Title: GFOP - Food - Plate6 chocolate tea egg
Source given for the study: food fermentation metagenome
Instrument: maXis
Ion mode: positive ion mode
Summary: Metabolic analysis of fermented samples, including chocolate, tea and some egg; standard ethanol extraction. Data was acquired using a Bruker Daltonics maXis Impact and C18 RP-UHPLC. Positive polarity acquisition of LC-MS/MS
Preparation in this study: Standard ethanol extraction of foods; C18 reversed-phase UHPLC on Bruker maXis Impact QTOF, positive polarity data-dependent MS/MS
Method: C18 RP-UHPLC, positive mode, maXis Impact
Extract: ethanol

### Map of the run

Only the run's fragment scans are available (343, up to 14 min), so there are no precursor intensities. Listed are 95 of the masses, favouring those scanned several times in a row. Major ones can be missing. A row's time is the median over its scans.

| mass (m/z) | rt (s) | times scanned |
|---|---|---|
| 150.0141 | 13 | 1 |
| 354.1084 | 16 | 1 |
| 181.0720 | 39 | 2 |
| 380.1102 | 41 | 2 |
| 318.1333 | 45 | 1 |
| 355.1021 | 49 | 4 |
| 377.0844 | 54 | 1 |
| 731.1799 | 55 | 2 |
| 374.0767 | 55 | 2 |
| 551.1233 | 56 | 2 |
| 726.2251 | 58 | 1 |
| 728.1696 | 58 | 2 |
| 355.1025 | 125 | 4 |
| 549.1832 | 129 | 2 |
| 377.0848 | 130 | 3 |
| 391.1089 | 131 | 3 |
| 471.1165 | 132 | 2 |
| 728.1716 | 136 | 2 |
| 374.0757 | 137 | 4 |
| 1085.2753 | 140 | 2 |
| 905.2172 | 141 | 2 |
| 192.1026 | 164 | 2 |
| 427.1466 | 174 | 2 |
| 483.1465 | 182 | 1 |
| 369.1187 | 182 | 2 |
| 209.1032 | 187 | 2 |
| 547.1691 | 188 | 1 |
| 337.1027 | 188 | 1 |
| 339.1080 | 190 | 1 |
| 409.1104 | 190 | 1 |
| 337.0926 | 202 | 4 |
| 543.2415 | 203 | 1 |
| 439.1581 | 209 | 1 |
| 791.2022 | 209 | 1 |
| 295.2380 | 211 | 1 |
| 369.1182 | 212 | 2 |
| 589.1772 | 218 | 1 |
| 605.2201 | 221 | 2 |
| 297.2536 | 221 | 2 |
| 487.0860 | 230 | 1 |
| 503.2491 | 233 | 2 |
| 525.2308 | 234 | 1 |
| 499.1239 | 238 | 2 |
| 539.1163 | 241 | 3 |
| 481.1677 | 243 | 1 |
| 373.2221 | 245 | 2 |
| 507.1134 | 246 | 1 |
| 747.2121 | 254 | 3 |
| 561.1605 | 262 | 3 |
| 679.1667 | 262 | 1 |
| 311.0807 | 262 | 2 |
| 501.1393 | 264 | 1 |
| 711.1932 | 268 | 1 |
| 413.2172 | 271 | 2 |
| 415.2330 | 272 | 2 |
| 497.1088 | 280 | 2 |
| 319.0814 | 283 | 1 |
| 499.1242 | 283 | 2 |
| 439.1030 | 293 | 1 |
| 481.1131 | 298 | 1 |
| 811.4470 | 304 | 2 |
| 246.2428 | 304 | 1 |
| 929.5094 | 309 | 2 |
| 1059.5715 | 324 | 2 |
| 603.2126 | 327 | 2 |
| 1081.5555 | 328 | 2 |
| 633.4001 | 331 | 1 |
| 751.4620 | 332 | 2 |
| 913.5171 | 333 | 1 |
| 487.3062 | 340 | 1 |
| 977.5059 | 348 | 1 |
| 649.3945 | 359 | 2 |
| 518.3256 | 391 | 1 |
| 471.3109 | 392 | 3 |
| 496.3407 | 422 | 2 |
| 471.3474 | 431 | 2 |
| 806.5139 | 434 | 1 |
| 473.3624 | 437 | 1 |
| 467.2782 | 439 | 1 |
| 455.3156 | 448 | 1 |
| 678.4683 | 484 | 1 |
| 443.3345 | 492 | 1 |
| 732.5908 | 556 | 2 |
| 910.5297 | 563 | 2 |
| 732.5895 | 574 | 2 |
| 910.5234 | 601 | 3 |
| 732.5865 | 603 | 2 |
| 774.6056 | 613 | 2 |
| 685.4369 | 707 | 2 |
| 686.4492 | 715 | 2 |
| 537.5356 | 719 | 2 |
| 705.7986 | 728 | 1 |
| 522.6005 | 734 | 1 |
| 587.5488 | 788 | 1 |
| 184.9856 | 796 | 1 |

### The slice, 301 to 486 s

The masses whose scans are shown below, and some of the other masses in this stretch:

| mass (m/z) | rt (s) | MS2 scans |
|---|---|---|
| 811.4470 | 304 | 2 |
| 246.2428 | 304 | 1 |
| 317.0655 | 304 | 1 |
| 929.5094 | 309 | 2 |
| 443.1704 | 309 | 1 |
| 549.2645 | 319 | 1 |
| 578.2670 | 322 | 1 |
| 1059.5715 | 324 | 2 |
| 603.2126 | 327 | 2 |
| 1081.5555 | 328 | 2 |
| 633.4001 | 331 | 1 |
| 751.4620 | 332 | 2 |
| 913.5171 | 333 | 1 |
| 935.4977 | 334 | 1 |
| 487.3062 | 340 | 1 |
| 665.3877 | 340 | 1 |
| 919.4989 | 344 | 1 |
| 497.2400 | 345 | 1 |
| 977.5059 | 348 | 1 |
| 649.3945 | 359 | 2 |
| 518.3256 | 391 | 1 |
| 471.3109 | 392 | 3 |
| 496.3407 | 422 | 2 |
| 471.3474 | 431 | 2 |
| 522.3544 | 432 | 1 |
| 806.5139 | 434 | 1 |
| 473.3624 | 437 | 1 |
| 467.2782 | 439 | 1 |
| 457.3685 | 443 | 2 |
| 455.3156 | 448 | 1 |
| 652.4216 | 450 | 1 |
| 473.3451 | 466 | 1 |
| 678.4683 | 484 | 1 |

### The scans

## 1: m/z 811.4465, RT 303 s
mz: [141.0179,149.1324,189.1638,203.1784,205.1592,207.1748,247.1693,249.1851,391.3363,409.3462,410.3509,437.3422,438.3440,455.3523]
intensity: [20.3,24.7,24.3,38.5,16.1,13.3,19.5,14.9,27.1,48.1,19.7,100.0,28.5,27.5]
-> Ion C42H67O15+, likely [M+H]+ of C42H66O15; structure open. Estimated probability 0.96. Likely class: Prenol lipids.
Annotated peaks:
m/z 141.0179 C6H5O4+
m/z 149.1324 C11H17+
m/z 189.1638 C14H21+
m/z 205.1592 C14H21O+
m/z 207.1748 C14H23O+
m/z 247.1693 C16H23O2+
m/z 249.1851 C16H25O2+
m/z 391.3363 C29H43+
m/z 409.3462 C29H45O+
m/z 437.3422 C30H45O2+
m/z 455.3523 C30H47O3+

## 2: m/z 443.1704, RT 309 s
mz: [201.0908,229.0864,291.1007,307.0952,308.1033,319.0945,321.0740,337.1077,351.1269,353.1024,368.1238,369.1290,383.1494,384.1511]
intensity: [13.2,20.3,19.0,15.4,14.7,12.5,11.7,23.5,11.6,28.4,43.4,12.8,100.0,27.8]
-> Composition C24H27O8+; not identified further. Estimated probability 0.93.
Annotated peaks:
m/z 201.0908 C13H13O2+
m/z 229.0864 C14H13O3+
m/z 291.1007 C19H15O3+ (C5H12O5 lost)
m/z 308.1033 C19H16O4+•
m/z 337.1077 C20H17O5+ (C4H10O3 lost)
m/z 353.1024 C20H17O6+ (C4H10O2 lost)
m/z 383.1494 C22H23O6+ (C2H4O2 lost)

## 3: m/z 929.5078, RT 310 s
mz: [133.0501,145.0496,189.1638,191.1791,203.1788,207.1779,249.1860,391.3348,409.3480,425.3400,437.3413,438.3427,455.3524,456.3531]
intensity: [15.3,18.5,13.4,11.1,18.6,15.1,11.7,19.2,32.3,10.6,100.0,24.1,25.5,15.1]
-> Ion C47H77O18+, likely [M+H]+ of C47H76O18; structure open. Estimated probability 0.94. Likely class: Prenol lipids.
Ranked candidates for C47H76O18 [M+H]+:
Medicoside F, CC1(C)CCC2(C(=O)OC3OC(CO)C(O)C(O)C3O)CCC3(C)C(=CCC4C5(C)CCC(OC6OCC(O)C(O)C6OC6OC(CO)C(O)C(O)C6O)C(C)(CO)C5CCC43C)C2C1, p=0.04
CC1(C)CCC2(C(=O)O)CCC3(C)C(=CCC4C5(C)CCC(OC6OCC(O)C(O)C6OC6OC(CO)C(O)C(OC7OC(CO)C(O)C(O)C7O)C6O)C(C)(CO)C5CCC43C)C2C1, p=0.04
CC1(C)CCC2(C(=O)O)CCC3(C)C(=CCC4C5(C)CCC(OC6OCC(OC7OC(CO)C(OC8OC(CO)C(O)C(O)C8O)C(O)C7O)C(O)C6O)C(C)(CO)C5CCC43C)C2C1, p=0.04
not listed, p=0.88
Annotated peaks:
m/z 133.0501 C5H9O4+
m/z 145.0496 C6H9O4+
m/z 189.1638 C14H21+
m/z 191.1791 C14H23+
m/z 203.1788 C15H23+
m/z 391.3348 C29H43+
m/z 409.3480 C29H45O+
m/z 425.3400 C29H45O2+
m/z 437.3413 C30H45O2+
m/z 455.3524 C30H47O3+

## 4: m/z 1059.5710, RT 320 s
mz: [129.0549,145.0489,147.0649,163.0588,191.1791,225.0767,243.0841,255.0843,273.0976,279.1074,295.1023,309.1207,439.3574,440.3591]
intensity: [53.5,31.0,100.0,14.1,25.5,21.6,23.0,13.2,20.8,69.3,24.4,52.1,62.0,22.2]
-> Ion C53H87O21+, likely [M+H]+ of C53H86O21; structure open. Estimated probability 0.86. Likely class: Prenol lipids.
Ranked candidates for C53H86O21 [M+H]+:
Pulchinenoside E2, CC1OC(OC2C(OC3CCC4(C)C(CCC5(C)C4CC=C4C6CC(C)(C)CCC6(C(=O)O)CCC45C)C3(C)C)OCC(O)C2O)C(O)C(OC2OC(CO)C(OC3OC(CO)C(O)C(O)C3O)C(O)C2O)C1O, p=0.12
CC1OC(OC2C(OC3C(OC4CCC5(C)C(CCC6(C)C5CC=C5C7CC(C)(C)CCC7(C(=O)OC7OC(CO)C(O)C(O)C7O)CCC56C)C4(C)C)OCC(O)C3O)OC(CO)C(O)C2O)C(O)C(O)C1O, p=0.06
not listed, p=0.82
Annotated peaks:
m/z 129.0549 C6H9O3+
m/z 145.0489 C6H9O4+
m/z 147.0649 C6H11O4+
m/z 191.1791 C14H23+
m/z 225.0767 C11H13O5+
m/z 273.0976 C12H17O7+
m/z 279.1074 C11H19O8+
m/z 295.1023 C11H19O9+
m/z 439.3574 C30H47O2+

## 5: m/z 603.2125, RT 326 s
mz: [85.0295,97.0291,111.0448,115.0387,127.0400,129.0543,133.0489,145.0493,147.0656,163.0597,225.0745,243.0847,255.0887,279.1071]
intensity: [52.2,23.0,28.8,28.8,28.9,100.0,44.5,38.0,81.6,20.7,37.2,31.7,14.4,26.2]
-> Composition C23H39O18+; not identified further. Estimated probability 0.93.
Annotated peaks:
m/z 97.0291 C5H5O2+
m/z 111.0448 C6H7O2+
m/z 115.0387 C5H7O3+
m/z 129.0543 C6H9O3+
m/z 133.0489 C5H9O4+
m/z 145.0493 C6H9O4+
m/z 147.0656 C6H11O4+
m/z 163.0597 C6H11O5+
m/z 279.1071 C11H19O8+

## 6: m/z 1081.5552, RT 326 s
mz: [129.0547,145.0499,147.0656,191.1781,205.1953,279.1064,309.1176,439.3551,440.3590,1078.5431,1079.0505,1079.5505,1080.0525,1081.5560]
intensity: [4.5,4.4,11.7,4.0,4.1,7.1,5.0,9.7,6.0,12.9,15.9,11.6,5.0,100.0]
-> Appears at about the same time as scan 4, and together they fit one molecule, C53H86O21, as [M+H]+ there and [M+Na]+ here. The ion is then C53H86NaO21+.
Annotated peaks:
m/z 129.0547 C6H9O3+
m/z 145.0499 C6H9O4+
m/z 147.0656 C6H11O4+
m/z 205.1953 C15H25+
m/z 279.1064 C11H19O8+
m/z 309.1176 C12H21O9+
m/z 439.3551 C28H48NaO2+

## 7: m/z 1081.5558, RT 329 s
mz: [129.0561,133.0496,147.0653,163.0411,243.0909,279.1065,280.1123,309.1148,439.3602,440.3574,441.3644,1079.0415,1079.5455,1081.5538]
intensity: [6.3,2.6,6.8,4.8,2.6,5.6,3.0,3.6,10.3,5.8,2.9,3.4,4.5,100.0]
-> Elutes with scan 4, and the two masses fit one molecule, C53H86O21, as [M+H]+ there and [M+Na]+ here. That would make the ion C53H86NaO21+.

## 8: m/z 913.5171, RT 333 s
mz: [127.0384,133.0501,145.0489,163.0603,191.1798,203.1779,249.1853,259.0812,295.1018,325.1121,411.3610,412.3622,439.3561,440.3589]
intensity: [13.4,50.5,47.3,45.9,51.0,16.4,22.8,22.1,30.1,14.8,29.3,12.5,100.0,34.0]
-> [M+H]+ of C47H76O17; a weak lead is CC1(C)CCC2(C(=O)O)CCC3(C)C(=CCC4C5(C)CCC(OC6OCC(O)C(OC7OC(CO)C(O)C(O)C7OC7OC(CO)C(O)C(O)C7O)C6O)C(C)(C)C5CCC43C)C2C1 or something close to it. Estimated probability 0.52. Likely class: Prenol lipids.
Annotated peaks:
m/z 127.0384 C6H7O3+
m/z 133.0501 C5H9O4+
m/z 145.0489 C6H9O4+
m/z 163.0603 C6H11O5+
m/z 191.1798 C14H23+
m/z 249.1853 C16H25O2+
m/z 259.0812 C11H15O7+
m/z 295.1018 C11H19O9+
m/z 325.1121 C12H21O10+
m/z 411.3610 C29H47O+
m/z 439.3561 C30H47O2+

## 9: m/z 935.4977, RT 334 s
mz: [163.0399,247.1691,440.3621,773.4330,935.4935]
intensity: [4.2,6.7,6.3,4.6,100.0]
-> Appears at about the same time as scan 8, and the two masses fit one molecule, C47H76O17, as [M+H]+ there and [M+Na]+ here. So this ion is probably C47H76NaO17+.
Ranked candidates for C47H76O17 [M+Na]+:
Matesaponin 1, CC1CCC2(C(=O)OC3OC(CO)C(O)C(O)C3O)CCC3(C)C(=CCC4C5(C)CCC(OC6OCC(O)C(OC7OC(CO)C(O)C(O)C7O)C6O)C(C)(C)C5CCC43C)C2C1C, p=0.28
CC1(C)CCC2(C(=O)OC3OC(CO)C(O)C(O)C3O)CCC3(C)C(=CCC4C5(C)CCC(OC6OCC(OC7OC(CO)C(O)C(O)C7O)C(O)C6O)C(C)(C)C5CCC43C)C2C1, p=0.09
CC1(C)CCC2(C(=O)OC3OC(CO)C(O)C(O)C3O)CCC3(C)C(=CCC4C5(C)CCC(OC6OC(CO)C(O)C(O)C6OC6OCC(O)C(O)C6O)C(C)(C)C5CCC43C)C2C1, p=0.08
CC1OC(OC2CCC3(C)C(CCC4(C)C3CC=C3C5CC(C)(C)CCC5(C(=O)OC5OC(CO)C(O)C(O)C5O)CCC34C)C2(C)CO)C(O)C(OC2OCC(O)C(O)C2O)C1O, p=0.05
CC1OC(OC2CCC3(C)C(CCC4(C)C3CC=C3C5CC(C)(C)CCC5(C(=O)OC5OC(CO)C(O)C(O)C5O)CCC34C)C2(C)CO)C(O)C(O)C1OC1OCC(O)C(O)C1O (in silico), p=0.03
not listed, p=0.47
Annotated peaks:
m/z 247.1691 C16H23O2+
m/z 440.3621 C28H49NaO2+•
m/z 773.4330 C39H65O15+ (C8H11NaO2 lost)
m/z 935.4935 precursor

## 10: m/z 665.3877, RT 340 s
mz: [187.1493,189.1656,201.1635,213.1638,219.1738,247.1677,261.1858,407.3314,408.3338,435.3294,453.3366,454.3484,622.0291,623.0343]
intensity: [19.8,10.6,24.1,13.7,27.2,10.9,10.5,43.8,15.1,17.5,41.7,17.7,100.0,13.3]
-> Best ion formula, uncertain: C36H57O11+.

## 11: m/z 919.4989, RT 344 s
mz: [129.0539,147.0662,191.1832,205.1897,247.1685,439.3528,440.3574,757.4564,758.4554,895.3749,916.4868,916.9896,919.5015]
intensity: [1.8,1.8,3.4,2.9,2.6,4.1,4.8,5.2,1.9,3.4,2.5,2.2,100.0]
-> Best ion formula, uncertain: C47H76NaO16+. A better scan would help confirm this.

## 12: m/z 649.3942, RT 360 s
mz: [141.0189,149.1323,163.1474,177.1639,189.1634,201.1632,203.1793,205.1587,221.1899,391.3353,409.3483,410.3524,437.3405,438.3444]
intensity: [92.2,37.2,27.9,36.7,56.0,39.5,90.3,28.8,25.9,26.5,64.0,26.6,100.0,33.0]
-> CC1(C)CCC2(C(=O)O)CCC3(C)C(=CCC4C5(C)CCC(OC6OC(C(=O)O)C(O)C(O)C6O)C(C)(CO)C5CCC43C)C2C1 or a close isomer (C36H56O10, [M+H]+). Estimated probability 0.91. Likely class: Prenol lipids.
Ranked candidates for C36H56O10 [M+H]+:
CC1(C)CCC2(C(=O)O)CCC3(C)C(=CCC4C5(C)CCC(OC6OC(C(=O)O)C(O)C(O)C6O)C(C)(CO)C5CCC43C)C2C1, p=0.48
not listed, p=0.52
Annotated peaks:
m/z 141.0189 C6H5O4+
m/z 149.1323 C11H17+
m/z 163.1474 C12H19+
m/z 177.1639 C13H21+
m/z 189.1634 C14H21+
m/z 201.1632 C15H21+
m/z 203.1793 C15H23+
m/z 205.1587 C14H21O+
m/z 221.1899 C15H25O+
m/z 391.3353 C29H43+
m/z 437.3405 C30H45O2+

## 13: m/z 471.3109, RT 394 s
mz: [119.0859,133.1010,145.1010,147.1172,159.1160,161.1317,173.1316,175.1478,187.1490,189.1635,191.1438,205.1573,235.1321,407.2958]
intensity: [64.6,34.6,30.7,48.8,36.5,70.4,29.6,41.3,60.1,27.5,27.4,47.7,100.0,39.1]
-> Ion C29H43O5+, likely [M+H]+ of C29H42O5; structure open. Estimated probability 0.83.
Annotated peaks:
m/z 119.0859 C9H11+
m/z 133.1010 C10H13+
m/z 145.1010 C11H13+
m/z 147.1172 C11H15+
m/z 159.1160 C12H15+
m/z 161.1317 C12H17+
m/z 173.1316 C13H17+
m/z 175.1478 C13H19+
m/z 187.1490 C14H19+
m/z 189.1635 C14H21+
m/z 191.1438 C13H19O+
m/z 235.1321 C14H19O3+
m/z 407.2958 C28H39O2+ (CH2O2 + H2O lost)

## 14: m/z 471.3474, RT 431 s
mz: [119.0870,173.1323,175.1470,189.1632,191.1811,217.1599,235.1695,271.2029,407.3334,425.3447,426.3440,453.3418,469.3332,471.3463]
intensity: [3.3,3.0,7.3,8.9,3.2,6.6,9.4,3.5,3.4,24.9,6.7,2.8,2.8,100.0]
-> By mass alone: 173.1323 C13H17+.

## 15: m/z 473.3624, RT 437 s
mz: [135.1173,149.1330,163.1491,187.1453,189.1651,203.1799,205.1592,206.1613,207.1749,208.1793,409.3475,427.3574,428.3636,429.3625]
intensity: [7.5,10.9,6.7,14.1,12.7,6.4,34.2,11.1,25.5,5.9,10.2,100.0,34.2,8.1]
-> Ion C30H49O4+, likely [M+H]+ of C30H48O4; structure open. Estimated probability 0.99. Likely class: Prenol lipids.
Ranked candidates for C30H48O4 [M+H]+:
Hederagenin, CC1(C)CCC2(C(=O)O)CCC3(C)C(=CCC4C5(C)CCC(O)C(C)(CO)C5CCC43C)C2C1, p=0.14
Maslinic acid, CC1(C)CCC2(C(=O)O)CCC3(C)C(=CCC4C5(C)CC(O)C(O)C(C)(C)C5CCC43C)C2C1, p=0.09
Corosolic acid, CC1CCC2(C(=O)O)CCC3(C)C(=CCC4C5(C)CC(O)C(O)C(C)(C)C5CCC43C)C2C1C, p=0.05
24-hydroxyursolic acid, CC1CCC2(C(=O)O)CCC3(C)C(=CCC4C5(C)CCC(O)C(C)(CO)C5CCC43C)C2C1C, p=0.03
not listed, p=0.69
Annotated peaks:
m/z 135.1173 C10H15+
m/z 149.1330 C11H17+
m/z 163.1491 C12H19+
m/z 203.1799 C15H23+
m/z 205.1592 C14H21O+
m/z 207.1749 C14H23O+
m/z 409.3475 C29H45O+ (CH2O2 + H2O lost)
m/z 427.3574 C29H47O2+ (CH2O2 lost)

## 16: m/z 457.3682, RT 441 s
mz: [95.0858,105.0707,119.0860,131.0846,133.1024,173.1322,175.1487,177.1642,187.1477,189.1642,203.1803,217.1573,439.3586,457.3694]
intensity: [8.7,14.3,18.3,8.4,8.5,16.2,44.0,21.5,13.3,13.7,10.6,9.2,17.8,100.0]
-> Ion C30H49O3+, likely [M+H]+ of C30H48O3; structure open. Estimated probability 0.82. Likely class: Prenol lipids.
Annotated peaks:
m/z 95.0858 C7H11+
m/z 105.0707 C8H9+
m/z 119.0860 C9H11+
m/z 131.0846 C10H11+
m/z 173.1322 C13H17+
m/z 175.1487 C13H19+
m/z 177.1642 C13H21+
m/z 187.1477 C14H19+
m/z 189.1642 C14H21+
m/z 203.1803 C15H23+
m/z 439.3586 C30H47O2+ (H2O lost)
m/z 457.3694 precursor

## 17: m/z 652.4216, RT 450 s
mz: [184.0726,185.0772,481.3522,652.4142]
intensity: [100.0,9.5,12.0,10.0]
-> Ion C32H63NO10P+, likely [M+H]+ of C32H62NO10P; structure open. Estimated probability 0.71. Likely class: Glycerophospholipids.
Annotated peaks:
m/z 184.0726 C5H15NO4P+
m/z 481.3522 C28H49O6+
m/z 652.4142 precursor

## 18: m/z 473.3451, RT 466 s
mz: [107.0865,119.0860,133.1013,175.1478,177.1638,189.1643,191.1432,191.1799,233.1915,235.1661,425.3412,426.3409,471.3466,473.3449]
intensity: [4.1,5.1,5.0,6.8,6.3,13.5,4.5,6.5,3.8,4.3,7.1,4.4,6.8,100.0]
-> Losses from the precursor: CH4S to 425.3412. By mass alone: 133.1013 C10H13+, 119.0860 C9H11+.

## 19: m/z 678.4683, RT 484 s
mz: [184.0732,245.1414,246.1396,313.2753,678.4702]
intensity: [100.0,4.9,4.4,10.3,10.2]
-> Ranked ion formulas (unconfirmed): C33H70NNaO9P+, score 0.26.

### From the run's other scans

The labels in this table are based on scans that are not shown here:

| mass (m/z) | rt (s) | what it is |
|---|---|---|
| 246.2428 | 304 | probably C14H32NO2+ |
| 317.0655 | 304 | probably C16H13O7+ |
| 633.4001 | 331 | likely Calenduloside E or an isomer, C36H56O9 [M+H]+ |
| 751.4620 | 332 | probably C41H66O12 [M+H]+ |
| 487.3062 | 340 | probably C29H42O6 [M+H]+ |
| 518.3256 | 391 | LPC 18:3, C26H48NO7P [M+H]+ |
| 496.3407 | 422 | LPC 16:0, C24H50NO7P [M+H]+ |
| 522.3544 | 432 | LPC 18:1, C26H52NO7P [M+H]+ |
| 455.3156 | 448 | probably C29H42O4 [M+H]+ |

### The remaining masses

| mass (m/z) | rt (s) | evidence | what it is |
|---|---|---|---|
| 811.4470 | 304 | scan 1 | probably C42H66O15 [M+H]+ |
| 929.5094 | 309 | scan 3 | probably C47H76O18 [M+H]+ |
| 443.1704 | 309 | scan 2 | C24H27O8+ |
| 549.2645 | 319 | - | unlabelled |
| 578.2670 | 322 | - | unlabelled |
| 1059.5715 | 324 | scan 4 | probably C53H86O21 [M+H]+ |
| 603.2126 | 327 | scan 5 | C23H39O18+ |
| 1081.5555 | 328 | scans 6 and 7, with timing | probably [M+Na]+ of the molecule that gives 1059.5715 (C53H86O21) |
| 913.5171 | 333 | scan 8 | tentatively CC1(C)CCC2(C(=O)O)CCC3(C)C(=CCC4C5(C)CCC(OC6OCC(O)C(OC7OC(CO)C(O)C(O)C7OC7OC(CO)C(O)C(O)C7O)C6O)C(C)(C)C5CCC43C)C2C1 or an isomer, C47H76O17 [M+H]+ |
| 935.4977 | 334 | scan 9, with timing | probably [M+Na]+ of the molecule that gives 913.5171 (C47H76O17) |
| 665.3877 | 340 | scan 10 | tentatively C36H57O11+ |
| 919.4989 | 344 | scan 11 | tentatively C47H76NaO16+ |
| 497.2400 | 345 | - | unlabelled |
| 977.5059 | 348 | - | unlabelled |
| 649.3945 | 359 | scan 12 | CC1(C)CCC2(C(=O)O)CCC3(C)C(=CCC4C5(C)CCC(OC6OC(C(=O)O)C(O)C(O)C6O)C(C)(CO)C5CCC43C)C2C1 or an isomer, C36H56O10 [M+H]+ |
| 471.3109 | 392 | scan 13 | probably C29H42O5 [M+H]+ |
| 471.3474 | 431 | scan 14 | unlabelled |
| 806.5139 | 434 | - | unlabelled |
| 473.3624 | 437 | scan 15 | probably C30H48O4 [M+H]+ |
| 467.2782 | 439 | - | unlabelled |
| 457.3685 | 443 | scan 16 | probably C30H48O3 [M+H]+ |
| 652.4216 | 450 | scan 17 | probably C32H62NO10P [M+H]+ |
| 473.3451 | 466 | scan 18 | unlabelled |
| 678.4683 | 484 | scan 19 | unlabelled |

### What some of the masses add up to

- At 324 s, 2 masses probably come from one molecule, C53H86O21: 1059.5715 [M+H]+ and 1081.5555 [M+Na]+.
- At 333 s, 2 masses probably come from one molecule, tentatively CC1(C)CCC2(C(=O)O)CCC3(C)C(=CCC4C5(C)CCC(OC6OCC(O)C(OC7OC(CO)C(O)C(O)C7OC7OC(CO)C(O)C(O)C7O)C6O)C(C)(C)C5CCC43C)C2C1 or an isomer (C47H76O17): 913.5171 [M+H]+ and 935.4977 [M+Na]+.